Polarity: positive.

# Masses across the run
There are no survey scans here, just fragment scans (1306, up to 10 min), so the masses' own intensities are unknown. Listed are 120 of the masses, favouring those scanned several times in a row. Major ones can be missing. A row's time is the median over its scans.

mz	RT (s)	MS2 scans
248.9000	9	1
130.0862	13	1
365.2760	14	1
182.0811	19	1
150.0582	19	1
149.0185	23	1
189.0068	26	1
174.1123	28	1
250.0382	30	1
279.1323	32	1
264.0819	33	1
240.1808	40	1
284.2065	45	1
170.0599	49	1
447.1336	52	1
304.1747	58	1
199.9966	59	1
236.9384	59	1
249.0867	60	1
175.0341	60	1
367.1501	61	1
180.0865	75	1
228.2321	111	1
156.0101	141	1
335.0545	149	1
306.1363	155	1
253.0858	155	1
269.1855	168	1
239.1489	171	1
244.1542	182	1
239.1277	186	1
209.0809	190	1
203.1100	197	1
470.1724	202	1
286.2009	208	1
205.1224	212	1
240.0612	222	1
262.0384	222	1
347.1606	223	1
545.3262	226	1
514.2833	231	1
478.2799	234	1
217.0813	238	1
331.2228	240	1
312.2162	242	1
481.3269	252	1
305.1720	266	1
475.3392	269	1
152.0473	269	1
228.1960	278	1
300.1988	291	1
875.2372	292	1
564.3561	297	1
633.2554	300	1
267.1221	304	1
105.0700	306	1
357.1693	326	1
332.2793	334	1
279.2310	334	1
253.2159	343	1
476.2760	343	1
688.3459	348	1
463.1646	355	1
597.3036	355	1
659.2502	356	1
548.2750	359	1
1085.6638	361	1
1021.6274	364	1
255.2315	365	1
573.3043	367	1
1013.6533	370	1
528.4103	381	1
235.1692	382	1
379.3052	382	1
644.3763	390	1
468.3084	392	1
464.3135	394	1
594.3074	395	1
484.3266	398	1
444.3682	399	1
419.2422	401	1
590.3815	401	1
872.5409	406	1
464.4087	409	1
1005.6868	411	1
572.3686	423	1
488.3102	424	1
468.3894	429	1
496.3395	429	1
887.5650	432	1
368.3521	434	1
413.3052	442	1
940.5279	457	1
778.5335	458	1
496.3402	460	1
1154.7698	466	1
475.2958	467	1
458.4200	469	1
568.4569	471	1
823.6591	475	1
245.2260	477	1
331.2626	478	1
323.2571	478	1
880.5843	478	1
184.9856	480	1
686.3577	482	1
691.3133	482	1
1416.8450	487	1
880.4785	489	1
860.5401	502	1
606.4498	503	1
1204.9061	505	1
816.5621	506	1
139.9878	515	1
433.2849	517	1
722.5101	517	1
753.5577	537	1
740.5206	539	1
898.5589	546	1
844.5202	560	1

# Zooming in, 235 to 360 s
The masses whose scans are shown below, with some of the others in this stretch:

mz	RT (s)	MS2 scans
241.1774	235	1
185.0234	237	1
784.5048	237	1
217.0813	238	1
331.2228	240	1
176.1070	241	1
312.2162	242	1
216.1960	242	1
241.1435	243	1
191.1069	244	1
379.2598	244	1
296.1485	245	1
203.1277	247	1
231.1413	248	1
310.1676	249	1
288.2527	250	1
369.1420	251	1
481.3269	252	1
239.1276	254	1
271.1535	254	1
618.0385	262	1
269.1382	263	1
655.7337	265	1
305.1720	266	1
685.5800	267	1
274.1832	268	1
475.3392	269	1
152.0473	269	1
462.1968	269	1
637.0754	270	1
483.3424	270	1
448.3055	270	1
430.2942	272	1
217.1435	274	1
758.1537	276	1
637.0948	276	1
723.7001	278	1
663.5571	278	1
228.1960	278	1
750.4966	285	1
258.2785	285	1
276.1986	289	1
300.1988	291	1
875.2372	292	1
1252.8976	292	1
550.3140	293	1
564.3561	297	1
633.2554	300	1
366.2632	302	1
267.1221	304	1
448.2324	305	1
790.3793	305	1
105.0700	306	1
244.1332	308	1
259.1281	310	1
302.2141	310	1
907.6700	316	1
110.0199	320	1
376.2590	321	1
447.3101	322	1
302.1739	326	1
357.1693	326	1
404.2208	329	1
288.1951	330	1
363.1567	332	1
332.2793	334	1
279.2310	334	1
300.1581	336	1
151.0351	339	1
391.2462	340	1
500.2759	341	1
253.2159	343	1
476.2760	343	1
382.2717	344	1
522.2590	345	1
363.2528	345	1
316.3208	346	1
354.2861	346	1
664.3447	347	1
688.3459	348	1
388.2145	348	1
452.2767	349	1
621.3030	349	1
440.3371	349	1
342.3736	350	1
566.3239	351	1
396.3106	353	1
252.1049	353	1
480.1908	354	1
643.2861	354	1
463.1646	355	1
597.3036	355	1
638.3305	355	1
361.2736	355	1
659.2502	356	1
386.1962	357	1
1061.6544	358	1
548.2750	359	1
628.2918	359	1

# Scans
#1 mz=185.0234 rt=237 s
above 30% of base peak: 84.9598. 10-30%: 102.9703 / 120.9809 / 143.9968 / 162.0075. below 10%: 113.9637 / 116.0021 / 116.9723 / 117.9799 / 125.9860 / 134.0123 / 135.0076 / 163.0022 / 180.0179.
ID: Probably not a sample metabolite as such: calcium adduct ion, CaC5H9N2O3+.

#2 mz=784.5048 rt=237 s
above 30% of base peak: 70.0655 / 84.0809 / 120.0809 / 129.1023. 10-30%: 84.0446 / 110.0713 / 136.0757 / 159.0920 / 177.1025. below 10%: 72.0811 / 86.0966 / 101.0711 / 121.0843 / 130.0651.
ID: Small ions: 159.0920 C10H11N2+, 136.0757 C8H10NO+, 130.0651 C9H8N+, 129.1023 C6H13N2O+, 120.0809 C8H10N+, 110.0713 C5H8N3+, 101.0711 C4H9N2O+, 86.0966 C5H12N+, 84.0809 C5H10N+, 84.0446 C4H6NO+, 72.0811 C4H10N+, 70.0655 C4H8N+. Commonly read as 159.0920 (tryptophan immonium), 120.0809 (phenylalanine immonium), 110.0713 (histidine immonium), though other structures fit.

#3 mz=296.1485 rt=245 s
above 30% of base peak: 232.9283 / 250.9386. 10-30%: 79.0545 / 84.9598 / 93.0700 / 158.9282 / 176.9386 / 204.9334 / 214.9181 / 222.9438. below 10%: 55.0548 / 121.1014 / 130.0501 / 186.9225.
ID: Precursor loses C8H13NO5 to 93.0700. Small ions: 121.1014 C9H13+, 93.0700 C7H9+, 79.0545 C6H7+, 55.0548 C4H7+.

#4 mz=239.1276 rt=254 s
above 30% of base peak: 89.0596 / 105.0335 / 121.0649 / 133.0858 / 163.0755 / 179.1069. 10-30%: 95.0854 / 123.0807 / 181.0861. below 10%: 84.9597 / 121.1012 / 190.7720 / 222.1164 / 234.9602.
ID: Tentative composition C13H19O4+.
Peak formulas, by exact mass: m/z 181.0861 C10H13O3+ loss of C3H6O | m/z 179.1069 C11H15O2+ loss of C2H4O2 | m/z 163.0755 C10H11O2+ loss of C3H8O2 | m/z 133.0858 C6H13O3+ loss of C7H6O | m/z 123.0807 C8H11O+ loss of C5H8O3 | m/z 121.1012 C9H13+ loss of C4H6O4 | m/z 121.0649 C8H9O+ loss of C5H10O3 | m/z 105.0335 C7H5O+ loss of C6H14O3 | m/z 95.0854 C7H11+ loss of C6H8O4 | m/z 89.0596 C4H9O2+ loss of C9H10O2

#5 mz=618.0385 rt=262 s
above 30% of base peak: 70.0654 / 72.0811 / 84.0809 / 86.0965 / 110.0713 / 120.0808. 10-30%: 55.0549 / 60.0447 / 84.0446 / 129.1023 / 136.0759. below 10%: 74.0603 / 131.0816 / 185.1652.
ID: Small ions: 136.0759 C8H10NO+, 131.0816 C5H11N2O2+, 129.1023 C6H13N2O+, 120.0808 C8H10N+, 110.0713 C5H8N3+, 86.0965 C5H12N+, 84.0809 C5H10N+, 84.0446 C4H6NO+, 74.0603 C3H8NO+, 72.0811 C4H10N+, 70.0654 C4H8N+, 60.0447 C2H6NO+, 55.0549 C4H7+. Commonly read as 120.0808 (phenylalanine immonium), 110.0713 (histidine immonium), 86.0965 (leucine or isoleucine immonium), though other structures fit.

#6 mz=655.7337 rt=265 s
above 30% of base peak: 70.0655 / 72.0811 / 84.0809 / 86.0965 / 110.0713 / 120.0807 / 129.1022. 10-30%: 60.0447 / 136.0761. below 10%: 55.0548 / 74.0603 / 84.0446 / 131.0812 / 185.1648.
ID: Small ions: 136.0761 C8H10NO+, 131.0812 C5H11N2O2+, 129.1022 C6H13N2O+, 120.0807 C8H10N+, 110.0713 C5H8N3+, 86.0965 C5H12N+, 84.0809 C5H10N+, 84.0446 C4H6NO+, 74.0603 C3H8NO+, 72.0811 C4H10N+, 70.0655 C4H8N+, 60.0447 C2H6NO+, 55.0548 C4H7+. Commonly read as 120.0807 (phenylalanine immonium), 110.0713 (histidine immonium), 86.0965 (leucine or isoleucine immonium), though other structures fit.

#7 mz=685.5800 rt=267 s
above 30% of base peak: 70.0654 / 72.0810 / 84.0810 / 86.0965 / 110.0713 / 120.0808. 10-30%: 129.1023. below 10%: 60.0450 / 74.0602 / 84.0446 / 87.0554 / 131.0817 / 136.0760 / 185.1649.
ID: Small ions: 136.0760 C8H10NO+, 131.0817 C5H11N2O2+, 129.1023 C6H13N2O+, 120.0808 C8H10N+, 110.0713 C5H8N3+, 87.0554 C3H7N2O+, 86.0965 C5H12N+, 84.0810 C5H10N+, 84.0446 C4H6NO+, 74.0602 C3H8NO+, 72.0810 C4H10N+, 70.0654 C4H8N+, 60.0450 C2H6NO+. Commonly read as 120.0808 (phenylalanine immonium), 110.0713 (histidine immonium), 86.0965 (leucine or isoleucine immonium), though other structures fit.

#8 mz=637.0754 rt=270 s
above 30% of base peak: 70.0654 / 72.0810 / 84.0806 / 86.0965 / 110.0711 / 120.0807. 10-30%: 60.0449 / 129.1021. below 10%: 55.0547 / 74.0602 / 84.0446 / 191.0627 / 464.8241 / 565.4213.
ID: Small ions: 129.1021 C6H13N2O+, 120.0807 C8H10N+, 110.0711 C5H8N3+, 86.0965 C5H12N+, 84.0806 C5H10N+, 84.0446 C4H6NO+, 74.0602 C3H8NO+, 72.0810 C4H10N+, 70.0654 C4H8N+, 60.0449 C2H6NO+, 55.0547 C4H7+. Commonly read as 120.0807 (phenylalanine immonium), 110.0711 (histidine immonium), 86.0965 (leucine or isoleucine immonium), though other structures fit.

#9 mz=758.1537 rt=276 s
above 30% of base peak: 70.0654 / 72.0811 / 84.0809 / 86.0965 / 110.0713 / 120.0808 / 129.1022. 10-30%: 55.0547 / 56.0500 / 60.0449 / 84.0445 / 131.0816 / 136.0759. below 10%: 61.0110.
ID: Small ions: 136.0759 C8H10NO+, 131.0816 C5H11N2O2+, 129.1022 C6H13N2O+, 120.0808 C8H10N+, 110.0713 C5H8N3+, 86.0965 C5H12N+, 84.0809 C5H10N+, 84.0445 C4H6NO+, 72.0811 C4H10N+, 70.0654 C4H8N+, 60.0449 C2H6NO+, 56.0500 C3H6N+, 55.0547 C4H7+. Commonly read as 136.0759 (tyrosine immonium), 120.0808 (phenylalanine immonium), 110.0713 (histidine immonium), though other structures fit.

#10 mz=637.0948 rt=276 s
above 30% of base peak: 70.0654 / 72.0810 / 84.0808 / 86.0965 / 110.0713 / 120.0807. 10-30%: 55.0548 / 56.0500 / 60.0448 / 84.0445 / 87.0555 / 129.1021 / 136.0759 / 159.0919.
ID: Candidate ion formulas, none certain: C17H25N4O22+, score 0.14. Small ions: 159.0919 C10H11N2+, 136.0759 C8H10NO+, 129.1021 C6H13N2O+, 120.0807 C8H10N+, 110.0713 C5H8N3+, 87.0555 C3H7N2O+, 86.0965 C5H12N+, 84.0808 C5H10N+, 84.0445 C4H6NO+, 72.0810 C4H10N+, 70.0654 C4H8N+, 60.0448 C2H6NO+, 56.0500 C3H6N+, 55.0548 C4H7+. Commonly read as 136.0759 (tyrosine immonium), 120.0807 (phenylalanine immonium), 110.0713 (histidine immonium), though other structures fit.

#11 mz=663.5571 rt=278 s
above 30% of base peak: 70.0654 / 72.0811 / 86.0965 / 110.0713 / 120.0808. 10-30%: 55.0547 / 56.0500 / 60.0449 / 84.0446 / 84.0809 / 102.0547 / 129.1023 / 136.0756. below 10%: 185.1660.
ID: Small ions: 136.0756 C8H10NO+, 129.1023 C6H13N2O+, 120.0808 C8H10N+, 110.0713 C5H8N3+, 102.0547 C4H8NO2+, 86.0965 C5H12N+, 84.0809 C5H10N+, 84.0446 C4H6NO+, 72.0811 C4H10N+, 70.0654 C4H8N+, 60.0449 C2H6NO+, 56.0500 C3H6N+, 55.0547 C4H7+. Commonly read as 136.0756 (tyrosine immonium), 120.0808 (phenylalanine immonium), 110.0713 (histidine immonium), though other structures fit.

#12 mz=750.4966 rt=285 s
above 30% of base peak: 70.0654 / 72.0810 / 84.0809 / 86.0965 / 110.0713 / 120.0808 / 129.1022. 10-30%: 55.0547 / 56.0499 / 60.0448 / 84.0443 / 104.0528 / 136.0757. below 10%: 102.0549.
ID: Small ions: 136.0757 C8H10NO+, 129.1022 C6H13N2O+, 120.0808 C8H10N+, 110.0713 C5H8N3+, 102.0549 C4H8NO2+, 86.0965 C5H12N+, 84.0809 C5H10N+, 84.0443 C4H6NO+, 72.0810 C4H10N+, 70.0654 C4H8N+, 60.0448 C2H6NO+, 56.0499 C3H6N+, 55.0547 C4H7+. Commonly read as 136.0757 (tyrosine immonium), 120.0808 (phenylalanine immonium), 110.0713 (histidine immonium), though other structures fit.

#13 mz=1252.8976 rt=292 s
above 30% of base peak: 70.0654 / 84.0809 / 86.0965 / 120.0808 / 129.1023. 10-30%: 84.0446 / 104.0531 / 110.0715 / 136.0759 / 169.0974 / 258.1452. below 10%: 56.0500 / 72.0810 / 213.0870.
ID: Small ions: 169.0974 C8H13N2O2+, 136.0759 C8H10NO+, 129.1023 C6H13N2O+, 120.0808 C8H10N+, 110.0715 C5H8N3+, 86.0965 C5H12N+, 84.0809 C5H10N+, 84.0446 C4H6NO+, 72.0810 C4H10N+, 70.0654 C4H8N+, 56.0500 C3H6N+. Commonly read as 136.0759 (tyrosine immonium), 120.0808 (phenylalanine immonium), 86.0965 (leucine or isoleucine immonium), though other structures fit.

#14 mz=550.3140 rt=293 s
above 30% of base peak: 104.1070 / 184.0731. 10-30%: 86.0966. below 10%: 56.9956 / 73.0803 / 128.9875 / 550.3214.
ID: Composition C26H49NO9P+; not identified further.
Peak formulas, by exact mass: m/z 184.0731 C5H15NO4P+ | m/z 104.1070 C5H14NO+ | m/z 86.0966 C5H12N+

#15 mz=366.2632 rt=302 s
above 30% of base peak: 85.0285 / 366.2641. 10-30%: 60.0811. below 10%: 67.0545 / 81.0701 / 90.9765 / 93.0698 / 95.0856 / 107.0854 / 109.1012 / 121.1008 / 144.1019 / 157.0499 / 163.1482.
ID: Composition C21H36NO4+; not identified further.
Peak formulas, by exact mass: m/z 366.2641 C21H36NO4+ (precursor) | m/z 163.1482 C12H19+ | m/z 157.0499 C7H9O4+ | m/z 144.1019 C7H14NO2+ | m/z 121.1008 C9H13+ | m/z 109.1012 C8H13+ | m/z 107.0854 C8H11+ | m/z 95.0856 C7H11+ | m/z 93.0698 C7H9+ | m/z 85.0285 C4H5O2+ | m/z 81.0701 C6H9+ | m/z 67.0545 C5H7+ | m/z 60.0811 C3H10N+

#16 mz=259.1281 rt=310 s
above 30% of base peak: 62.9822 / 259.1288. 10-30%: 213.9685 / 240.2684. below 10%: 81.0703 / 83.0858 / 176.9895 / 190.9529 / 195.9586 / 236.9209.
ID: Small ions: 83.0858 C6H11+, 81.0703 C6H9+.

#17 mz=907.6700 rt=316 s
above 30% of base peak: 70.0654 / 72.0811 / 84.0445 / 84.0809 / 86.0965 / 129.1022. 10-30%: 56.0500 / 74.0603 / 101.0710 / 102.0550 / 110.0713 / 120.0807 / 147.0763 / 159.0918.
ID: Small ions: 159.0918 C10H11N2+, 147.0763 C5H11N2O3+, 129.1022 C6H13N2O+, 120.0807 C8H10N+, 110.0713 C5H8N3+, 102.0550 C4H8NO2+, 101.0710 C4H9N2O+, 86.0965 C5H12N+, 84.0809 C5H10N+, 84.0445 C4H6NO+, 74.0603 C3H8NO+, 72.0811 C4H10N+, 70.0654 C4H8N+, 56.0500 C3H6N+. Commonly read as 159.0918 (tryptophan immonium), 120.0807 (phenylalanine immonium), 110.0713 (histidine immonium), though other structures fit.

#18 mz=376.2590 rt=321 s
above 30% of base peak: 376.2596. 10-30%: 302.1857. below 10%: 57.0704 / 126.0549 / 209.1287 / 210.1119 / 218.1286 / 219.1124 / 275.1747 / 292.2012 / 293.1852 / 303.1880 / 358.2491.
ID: Composition C21H34N3O3+; not identified further.
Peak formulas, by exact mass: m/z 376.2596 C21H34N3O3+ (precursor) | m/z 358.2491 C21H32N3O2+ loss of H2O | m/z 302.1857 C17H24N3O2+ loss of C4H10O | m/z 293.1852 C16H25N2O3+ loss of C5H9N | m/z 292.2012 C16H26N3O2+ loss of C5H8O | m/z 275.1747 C16H23N2O2+ loss of C5H11NO | m/z 219.1124 C12H15N2O2+ loss of C9H19NO | m/z 218.1286 C12H16N3O+ loss of C9H18O2 | m/z 210.1119 C11H16NO3+ loss of C10H18N2 | m/z 209.1287 C11H17N2O2+ loss of C10H17NO | m/z 126.0549 C6H8NO2+ | m/z 57.0704 C4H9+

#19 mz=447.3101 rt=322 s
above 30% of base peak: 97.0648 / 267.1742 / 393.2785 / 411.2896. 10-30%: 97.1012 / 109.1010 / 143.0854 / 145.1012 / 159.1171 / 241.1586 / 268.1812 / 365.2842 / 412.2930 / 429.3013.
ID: Ion C27H43O5+, likely [M+H]+ of C27H42O5; structure open.
Candidates for C27H42O5 [M+H]+, with the chance of each: 7alpha,12alpha-dihydroxy-3-oxocholest-4-en-27-oic acid, CC(CCCC(C)C1CCC2C3C(O)CC4=CC(=O)CCC4(C)C3CC(O)C12C)C(=O)O, p=0.35 | CC(CCC(O)C(C)C(=O)O)C1CCC2C3C(O)CC4=CC(=O)CCC4(C)C3CCC12C, p=0.07 | not listed, p=0.58
Peak formulas, by exact mass: m/z 429.3013 C27H41O4+ loss of H2O | m/z 411.2896 C27H39O3+ loss of 2 H2O | m/z 393.2785 C27H37O2+ loss of 3 H2O | m/z 365.2842 C26H37O+ | m/z 268.1812 C19H24O+• | m/z 241.1586 C17H21O+ | m/z 159.1171 C12H15+ | m/z 145.1012 C11H13+ | m/z 143.0854 C11H11+ | m/z 109.1010 C8H13+ | m/z 97.1012 C7H13+ | m/z 97.0648 C6H9O+

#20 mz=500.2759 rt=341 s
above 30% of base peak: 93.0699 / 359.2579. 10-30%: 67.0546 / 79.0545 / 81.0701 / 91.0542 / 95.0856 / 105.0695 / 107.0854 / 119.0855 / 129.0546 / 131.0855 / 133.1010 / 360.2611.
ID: Lipid: LPE 20:5 (C25H42NO7P, [M+H]+). The chain is known only by its carbons and double bonds.
Peak formulas, by exact mass: m/z 359.2579 C23H35O3+ loss of C2H8NO4P | m/z 133.1010 C10H13+ | m/z 131.0855 C10H11+ | m/z 129.0546 C6H9O3+ | m/z 119.0855 C9H11+ | m/z 107.0854 C8H11+ | m/z 105.0695 C8H9+ | m/z 95.0856 C7H11+ | m/z 93.0699 C7H9+ | m/z 91.0542 C7H7+ | m/z 81.0701 C6H9+ | m/z 79.0545 C6H7+ | m/z 67.0546 C5H7+

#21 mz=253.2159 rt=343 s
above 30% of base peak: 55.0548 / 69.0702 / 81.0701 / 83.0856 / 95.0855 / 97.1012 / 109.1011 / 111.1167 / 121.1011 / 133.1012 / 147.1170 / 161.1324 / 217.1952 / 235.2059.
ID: Composition C16H29O2+; not identified further.
Peak formulas, by exact mass: m/z 235.2059 C16H27O+ loss of H2O | m/z 217.1952 C16H25+ loss of 2 H2O | m/z 133.1012 C10H13+ | m/z 121.1011 C9H13+ loss of C7H16O2 | m/z 111.1167 C8H15+ loss of C8H14O2 | m/z 109.1011 C8H13+ loss of C8H16O2 | m/z 97.1012 C7H13+ loss of C9H16O2 | m/z 95.0855 C7H11+ loss of C9H18O2 | m/z 83.0856 C6H11+ loss of C10H18O2 | m/z 81.0701 C6H9+ loss of C10H20O2 | m/z 69.0702 C5H9+ loss of C11H20O2 | m/z 55.0548 C4H7+ loss of C12H22O2

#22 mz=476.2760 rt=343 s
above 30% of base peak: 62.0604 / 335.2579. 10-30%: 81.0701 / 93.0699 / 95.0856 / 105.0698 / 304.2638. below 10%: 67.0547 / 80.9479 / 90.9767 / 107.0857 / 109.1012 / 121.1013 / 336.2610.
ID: Level 3: LPE 18:3 | C23H42NO7P | [M+H]+.
Peak formulas, by exact mass: m/z 335.2579 C21H35O3+ loss of C2H8NO4P | m/z 304.2638 C20H34NO+ loss of C3H9O6P | m/z 121.1013 C9H13+ | m/z 109.1012 C8H13+ | m/z 107.0857 C8H11+ | m/z 105.0698 C8H9+ | m/z 95.0856 C7H11+ | m/z 93.0699 C7H9+ | m/z 81.0701 C6H9+ | m/z 67.0547 C5H7+ | m/z 62.0604 C2H8NO+

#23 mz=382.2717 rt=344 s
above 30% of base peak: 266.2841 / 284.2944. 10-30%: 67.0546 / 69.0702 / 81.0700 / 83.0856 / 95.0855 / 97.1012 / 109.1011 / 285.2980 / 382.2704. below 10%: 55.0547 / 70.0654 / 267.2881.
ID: [M+H]+ of C18H40NO5P. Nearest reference: SPBP 18:0;O2; the fit is partial.
Peak formulas, by exact mass: m/z 382.2704 C18H41NO5P+ (precursor) | m/z 284.2944 C18H38NO+ loss of H3PO4 | m/z 95.0855 C7H11+ | m/z 81.0700 C6H9+

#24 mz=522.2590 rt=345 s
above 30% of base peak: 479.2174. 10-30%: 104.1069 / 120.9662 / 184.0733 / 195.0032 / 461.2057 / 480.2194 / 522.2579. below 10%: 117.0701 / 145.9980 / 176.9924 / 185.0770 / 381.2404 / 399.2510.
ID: Elutes with scan 20, and together they fit one molecule, C25H42NO7P, as [M+H]+ there and [M+Na]+ here. So this ion is probably C25H42NNaO7P+.
Peak formulas, by exact mass: m/z 522.2579 C25H42NNaO7P+ (precursor) | m/z 479.2174 C23H37NaO7P+ loss of C2H5N | m/z 461.2057 C23H35NaO6P+ loss of C2H7NO | m/z 195.0032 C3H9NaO6P+ | m/z 176.9924 C3H7NaO5P+ | m/z 104.1069 C5H14NO+

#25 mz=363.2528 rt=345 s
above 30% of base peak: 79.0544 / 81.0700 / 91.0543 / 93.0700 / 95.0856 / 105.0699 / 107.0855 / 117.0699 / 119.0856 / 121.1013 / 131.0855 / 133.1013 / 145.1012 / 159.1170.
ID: Ion C22H35O4+, likely [M+H]+ of C22H34O4; structure open.
Peak formulas, by exact mass: m/z 159.1170 C12H15+ | m/z 145.1012 C11H13+ | m/z 133.1013 C10H13+ | m/z 131.0855 C10H11+ | m/z 121.1013 C9H13+ | m/z 119.0856 C9H11+ | m/z 117.0699 C9H9+ | m/z 107.0855 C8H11+ | m/z 105.0699 C8H9+ | m/z 95.0856 C7H11+ | m/z 93.0700 C7H9+ | m/z 91.0543 C7H7+ | m/z 81.0700 C6H9+ | m/z 79.0544 C6H7+

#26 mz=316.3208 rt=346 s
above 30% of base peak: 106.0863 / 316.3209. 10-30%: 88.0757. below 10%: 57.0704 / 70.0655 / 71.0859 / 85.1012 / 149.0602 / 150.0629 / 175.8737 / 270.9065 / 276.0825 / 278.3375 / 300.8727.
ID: Composition C19H42NO2+; not identified further.
Peak formulas, by exact mass: m/z 316.3209 C19H42NO2+ (precursor) | m/z 85.1012 C6H13+ | m/z 71.0859 C5H11+ | m/z 57.0704 C4H9+

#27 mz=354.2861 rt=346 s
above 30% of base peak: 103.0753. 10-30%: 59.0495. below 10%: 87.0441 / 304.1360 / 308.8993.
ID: Ion C17H40NO6+, likely [M+NH4]+ of C17H36O6; structure open. Class: Organooxygen compounds.
Candidates for C17H36O6 [M+NH4]+, with the chance of each: CCCCOCCOCCOCOCCOCCOCCCC, p=0.40 | not listed, p=0.60
Peak formulas, by exact mass: m/z 103.0753 C5H11O2+ | m/z 87.0441 C4H7O2+ | m/z 59.0495 C3H7O+

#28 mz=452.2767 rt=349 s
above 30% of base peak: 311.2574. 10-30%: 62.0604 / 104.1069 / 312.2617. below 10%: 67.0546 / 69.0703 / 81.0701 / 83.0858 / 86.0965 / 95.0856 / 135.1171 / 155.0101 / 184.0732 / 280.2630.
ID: Composition C21H43NO7P+; not identified further.
Peak formulas, by exact mass: m/z 311.2574 C19H35O3+ loss of C2H8NO4P | m/z 280.2630 C18H34NO+ loss of C3H9O6P | m/z 184.0732 C5H15NO4P+ | m/z 155.0101 C3H8O5P+ | m/z 104.1069 C5H14NO+ | m/z 95.0856 C7H11+ | m/z 86.0965 C5H12N+ | m/z 83.0858 C6H11+ | m/z 69.0703 C5H9+ | m/z 62.0604 C2H8NO+

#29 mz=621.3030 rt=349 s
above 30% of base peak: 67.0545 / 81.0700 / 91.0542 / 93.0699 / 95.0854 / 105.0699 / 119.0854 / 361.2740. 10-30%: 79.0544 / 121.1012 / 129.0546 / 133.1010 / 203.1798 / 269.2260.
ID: A weak lead: LPI 20:4, C29H49O12P, [M+H]+.
Peak formulas, by exact mass: m/z 361.2740 C23H37O3+ | m/z 269.2260 C20H29+ | m/z 203.1798 C15H23+ | m/z 133.1010 C10H13+ | m/z 129.0546 C6H9O3+ | m/z 121.1012 C9H13+ | m/z 119.0854 C9H11+ | m/z 105.0699 C8H9+ | m/z 95.0854 C7H11+ | m/z 93.0699 C7H9+ | m/z 91.0542 C7H7+ | m/z 81.0700 C6H9+ | m/z 79.0544 C6H7+ | m/z 67.0545 C5H7+

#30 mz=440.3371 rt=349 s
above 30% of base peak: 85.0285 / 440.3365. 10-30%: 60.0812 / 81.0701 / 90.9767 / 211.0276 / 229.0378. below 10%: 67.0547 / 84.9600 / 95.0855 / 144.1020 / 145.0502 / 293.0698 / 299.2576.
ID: Level 3: CAR 18:2;O | C25H45NO5 | [M+H]+.
Peak formulas, by exact mass: m/z 440.3365 C25H46NO5+ (precursor) | m/z 299.2576 C18H35O3+ loss of C7H11NO2 | m/z 85.0285 C4H5O2+ | m/z 81.0701 C6H9+ | m/z 67.0547 C5H7+ | m/z 60.0812 C3H10N+

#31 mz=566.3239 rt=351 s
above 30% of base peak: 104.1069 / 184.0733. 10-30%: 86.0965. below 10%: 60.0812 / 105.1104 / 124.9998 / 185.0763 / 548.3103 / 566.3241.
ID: Composition C28H50NNaO7P+; not identified further.
Peak formulas, by exact mass: m/z 566.3241 C28H50NNaO7P+ (precursor) | m/z 104.1069 C5H14NO+ | m/z 86.0965 C5H12N+ | m/z 60.0812 C3H10N+

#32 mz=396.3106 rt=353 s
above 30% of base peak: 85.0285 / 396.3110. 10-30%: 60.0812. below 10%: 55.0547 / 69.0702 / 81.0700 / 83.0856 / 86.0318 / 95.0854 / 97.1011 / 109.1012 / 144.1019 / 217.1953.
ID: Composition C23H42NO4+; not identified further. Class: Fatty Acyls.
Peak formulas, by exact mass: m/z 396.3110 C23H42NO4+ (precursor) | m/z 85.0285 C4H5O2+ | m/z 69.0702 C5H9+ | m/z 60.0812 C3H10N+

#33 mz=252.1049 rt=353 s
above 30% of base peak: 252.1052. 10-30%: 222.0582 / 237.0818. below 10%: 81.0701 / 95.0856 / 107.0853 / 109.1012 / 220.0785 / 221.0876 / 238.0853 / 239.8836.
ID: Tentative composition C13H18NO2S+.
Peak formulas, by exact mass: m/z 252.1052 C13H18NO2S+ (precursor) | m/z 237.0818 C12H15NO2S+• | m/z 222.0582 C11H12NO2S+ loss of C2H6 | m/z 220.0785 C12H14NOS+ loss of CH4O | m/z 95.0856 C7H11+ loss of C6H7NO2S | m/z 81.0701 C6H9+ loss of C7H9NO2S

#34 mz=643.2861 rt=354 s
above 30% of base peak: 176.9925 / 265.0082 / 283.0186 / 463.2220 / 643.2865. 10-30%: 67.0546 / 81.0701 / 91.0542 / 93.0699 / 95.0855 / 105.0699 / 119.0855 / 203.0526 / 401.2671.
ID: Elutes with scan 29, and together they fit one molecule, C29H49O12P, as [M+H]+ there and [M+Na]+ here. A weak lead: LPI 20:4, C29H49O12P, [M+Na]+.
Peak formulas, by exact mass: m/z 643.2865 C29H49NaO12P+ (precursor) | m/z 463.2220 C23H37NaO6P+ loss of C6H12O6 | m/z 283.0186 C6H13NaO9P+ | m/z 265.0082 C6H11NaO8P+ | m/z 203.0526 C6H12NaO6+ | m/z 176.9925 C3H7NaO5P+ | m/z 119.0855 C9H11+ | m/z 105.0699 C8H9+ | m/z 95.0855 C7H11+ | m/z 93.0699 C7H9+ | m/z 91.0542 C7H7+ | m/z 81.0701 C6H9+ | m/z 67.0546 C5H7+

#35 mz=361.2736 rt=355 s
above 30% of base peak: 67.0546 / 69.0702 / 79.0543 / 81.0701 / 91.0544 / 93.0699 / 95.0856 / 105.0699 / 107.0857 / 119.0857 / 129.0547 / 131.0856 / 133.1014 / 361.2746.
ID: Composition C23H37O3+; not identified further.
Peak formulas, by exact mass: m/z 361.2746 C23H37O3+ (precursor) | m/z 133.1014 C10H13+ | m/z 131.0856 C10H11+ | m/z 129.0547 C6H9O3+ | m/z 119.0857 C9H11+ | m/z 107.0857 C8H11+ | m/z 105.0699 C8H9+ | m/z 95.0856 C7H11+ | m/z 93.0699 C7H9+ | m/z 91.0544 C7H7+ | m/z 81.0701 C6H9+ | m/z 79.0543 C6H7+ | m/z 69.0702 C5H9+ | m/z 67.0546 C5H7+

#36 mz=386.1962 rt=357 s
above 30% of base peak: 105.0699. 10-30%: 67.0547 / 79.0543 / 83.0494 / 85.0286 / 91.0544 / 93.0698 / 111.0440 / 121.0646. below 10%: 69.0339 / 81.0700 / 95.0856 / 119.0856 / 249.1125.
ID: Ion C22H28NO5+, likely [M+NH4]+ of C22H24O5; structure open.
Peak formulas, by exact mass: m/z 249.1125 C14H17O4+ loss of C8H11NO | m/z 121.0646 C8H9O+ | m/z 119.0856 C9H11+ | m/z 111.0440 C6H7O2+ | m/z 105.0699 C8H9+ | m/z 95.0856 C7H11+ | m/z 93.0698 C7H9+ | m/z 91.0544 C7H7+ | m/z 85.0286 C4H5O2+ | m/z 83.0494 C5H7O+ | m/z 81.0700 C6H9+ | m/z 79.0543 C6H7+ | m/z 69.0339 C4H5O+ | m/z 67.0547 C5H7+

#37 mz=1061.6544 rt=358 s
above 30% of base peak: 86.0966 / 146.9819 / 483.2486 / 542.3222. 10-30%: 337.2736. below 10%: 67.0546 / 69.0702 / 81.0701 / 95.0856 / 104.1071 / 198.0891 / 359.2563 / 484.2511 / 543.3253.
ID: Composition C52H100N2NaO14P2+; not identified further.
Peak formulas, by exact mass: m/z 359.2563 C21H36NaO3+ | m/z 146.9819 C2H5NaO4P+ | m/z 104.1071 C5H14NO+ | m/z 95.0856 C7H11+ | m/z 86.0966 C5H12N+ | m/z 81.0701 C6H9+

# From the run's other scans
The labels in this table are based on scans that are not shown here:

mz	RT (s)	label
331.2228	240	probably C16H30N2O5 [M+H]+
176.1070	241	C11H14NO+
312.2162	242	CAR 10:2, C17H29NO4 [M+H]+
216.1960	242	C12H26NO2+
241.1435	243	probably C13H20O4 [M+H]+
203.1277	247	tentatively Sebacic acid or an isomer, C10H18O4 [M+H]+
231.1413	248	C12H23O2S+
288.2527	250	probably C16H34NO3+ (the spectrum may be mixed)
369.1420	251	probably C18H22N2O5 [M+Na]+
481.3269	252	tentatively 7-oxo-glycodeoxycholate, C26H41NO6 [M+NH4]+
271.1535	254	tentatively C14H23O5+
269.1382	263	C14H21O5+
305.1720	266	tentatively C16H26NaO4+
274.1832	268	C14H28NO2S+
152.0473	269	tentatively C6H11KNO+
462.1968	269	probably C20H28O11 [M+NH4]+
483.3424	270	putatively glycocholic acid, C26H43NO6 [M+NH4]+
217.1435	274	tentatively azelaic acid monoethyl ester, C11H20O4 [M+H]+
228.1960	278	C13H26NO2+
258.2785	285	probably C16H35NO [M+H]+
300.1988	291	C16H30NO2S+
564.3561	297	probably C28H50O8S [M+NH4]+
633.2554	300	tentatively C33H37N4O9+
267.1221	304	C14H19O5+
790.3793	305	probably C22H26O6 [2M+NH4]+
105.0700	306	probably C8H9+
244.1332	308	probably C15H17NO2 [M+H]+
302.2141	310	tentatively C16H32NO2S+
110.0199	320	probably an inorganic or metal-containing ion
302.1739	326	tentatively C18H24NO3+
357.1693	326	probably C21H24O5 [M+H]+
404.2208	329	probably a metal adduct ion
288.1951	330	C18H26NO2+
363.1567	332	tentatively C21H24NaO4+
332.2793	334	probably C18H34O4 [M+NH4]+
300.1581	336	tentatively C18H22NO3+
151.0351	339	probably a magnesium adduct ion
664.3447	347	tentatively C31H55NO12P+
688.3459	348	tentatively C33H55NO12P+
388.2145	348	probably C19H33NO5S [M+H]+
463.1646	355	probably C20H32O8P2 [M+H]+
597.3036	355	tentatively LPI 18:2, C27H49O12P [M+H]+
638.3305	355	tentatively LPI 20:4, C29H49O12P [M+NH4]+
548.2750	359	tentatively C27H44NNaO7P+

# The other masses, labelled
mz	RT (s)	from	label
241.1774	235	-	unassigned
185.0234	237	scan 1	probably a calcium adduct ion
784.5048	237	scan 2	unassigned
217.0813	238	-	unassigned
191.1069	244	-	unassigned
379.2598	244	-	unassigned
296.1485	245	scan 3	unassigned
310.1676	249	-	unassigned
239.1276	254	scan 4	tentatively C13H19O4+
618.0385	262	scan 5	unassigned
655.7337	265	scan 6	unassigned
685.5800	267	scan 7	unassigned
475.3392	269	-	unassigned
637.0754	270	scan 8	unassigned
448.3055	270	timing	probably [M+H-H2O]+ of the molecule that gives 483.3424 (putatively glycocholic acid)
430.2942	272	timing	probably [M+H-2H2O]+ of the molecule that gives 483.3424 (putatively glycocholic acid)
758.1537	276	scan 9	unassigned
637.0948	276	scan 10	unassigned
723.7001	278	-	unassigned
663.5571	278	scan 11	unassigned
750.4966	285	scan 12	unassigned
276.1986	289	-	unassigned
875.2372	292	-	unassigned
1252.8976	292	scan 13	unassigned
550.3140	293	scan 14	C26H49NO9P+
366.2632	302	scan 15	C21H36NO4+
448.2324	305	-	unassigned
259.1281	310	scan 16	unassigned
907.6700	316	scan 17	unassigned
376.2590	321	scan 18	C21H34N3O3+
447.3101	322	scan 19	probably C27H42O5 [M+H]+
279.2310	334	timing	probably [M+H-2H2O]+ of the molecule that gives 332.2793 (C18H34O4)
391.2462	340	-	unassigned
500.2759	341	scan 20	LPE 20:5, C25H42NO7P [M+H]+
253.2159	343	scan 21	C16H29O2+
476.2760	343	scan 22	LPE 18:3, C23H42NO7P [M+H]+
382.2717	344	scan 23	tentatively SPBP 18:0;O2 or an isomer, C18H40NO5P [M+H]+
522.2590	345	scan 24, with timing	probably [M+Na]+ of the molecule that gives 500.2759 (LPE 20:5)
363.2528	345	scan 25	probably C22H34O4 [M+H]+
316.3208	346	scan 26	C19H42NO2+
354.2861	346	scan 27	probably C17H36O6 [M+NH4]+
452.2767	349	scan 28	C21H43NO7P+
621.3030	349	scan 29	tentatively LPI 20:4, C29H49O12P [M+H]+
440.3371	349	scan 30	CAR 18:2;O, C25H45NO5 [M+H]+
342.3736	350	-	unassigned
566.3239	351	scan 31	C28H50NNaO7P+
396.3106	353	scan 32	C23H42NO4+
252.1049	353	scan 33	tentatively C13H18NO2S+
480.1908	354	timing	probably [M+NH4]+ of the molecule that gives 463.1646 (C20H32O8P2)
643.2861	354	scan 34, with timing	probably [M+Na]+ of the molecule that gives 621.3030 (tentatively LPI 20:4)
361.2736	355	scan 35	C23H37O3+
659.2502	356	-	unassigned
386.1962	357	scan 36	probably C22H24O5 [M+NH4]+
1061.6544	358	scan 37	C52H100N2NaO14P2+
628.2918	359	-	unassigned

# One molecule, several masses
- At 270 s, 3 masses probably come from one molecule, putatively glycocholic acid (C26H43NO6): 483.3424 [M+NH4]+, 448.3055 [M+H-H2O]+ and 430.2942 [M+H-2H2O]+.
- At 334 s, 2 masses probably come from one molecule, C18H34O4: 332.2793 [M+NH4]+ and 279.2310 [M+H-2H2O]+.
- At 341 s, 2 masses probably come from one molecule, LPE 20:5 (C25H42NO7P): 500.2759 [M+H]+ and 522.2590 [M+Na]+.
- At 349 s, 2 masses probably come from one molecule, tentatively LPI 20:4 (C29H49O12P): 621.3030 [M+H]+ and 643.2861 [M+Na]+.
- At 355 s, 2 masses probably come from one molecule, C20H32O8P2: 463.1646 [M+H]+ and 480.1908 [M+NH4]+.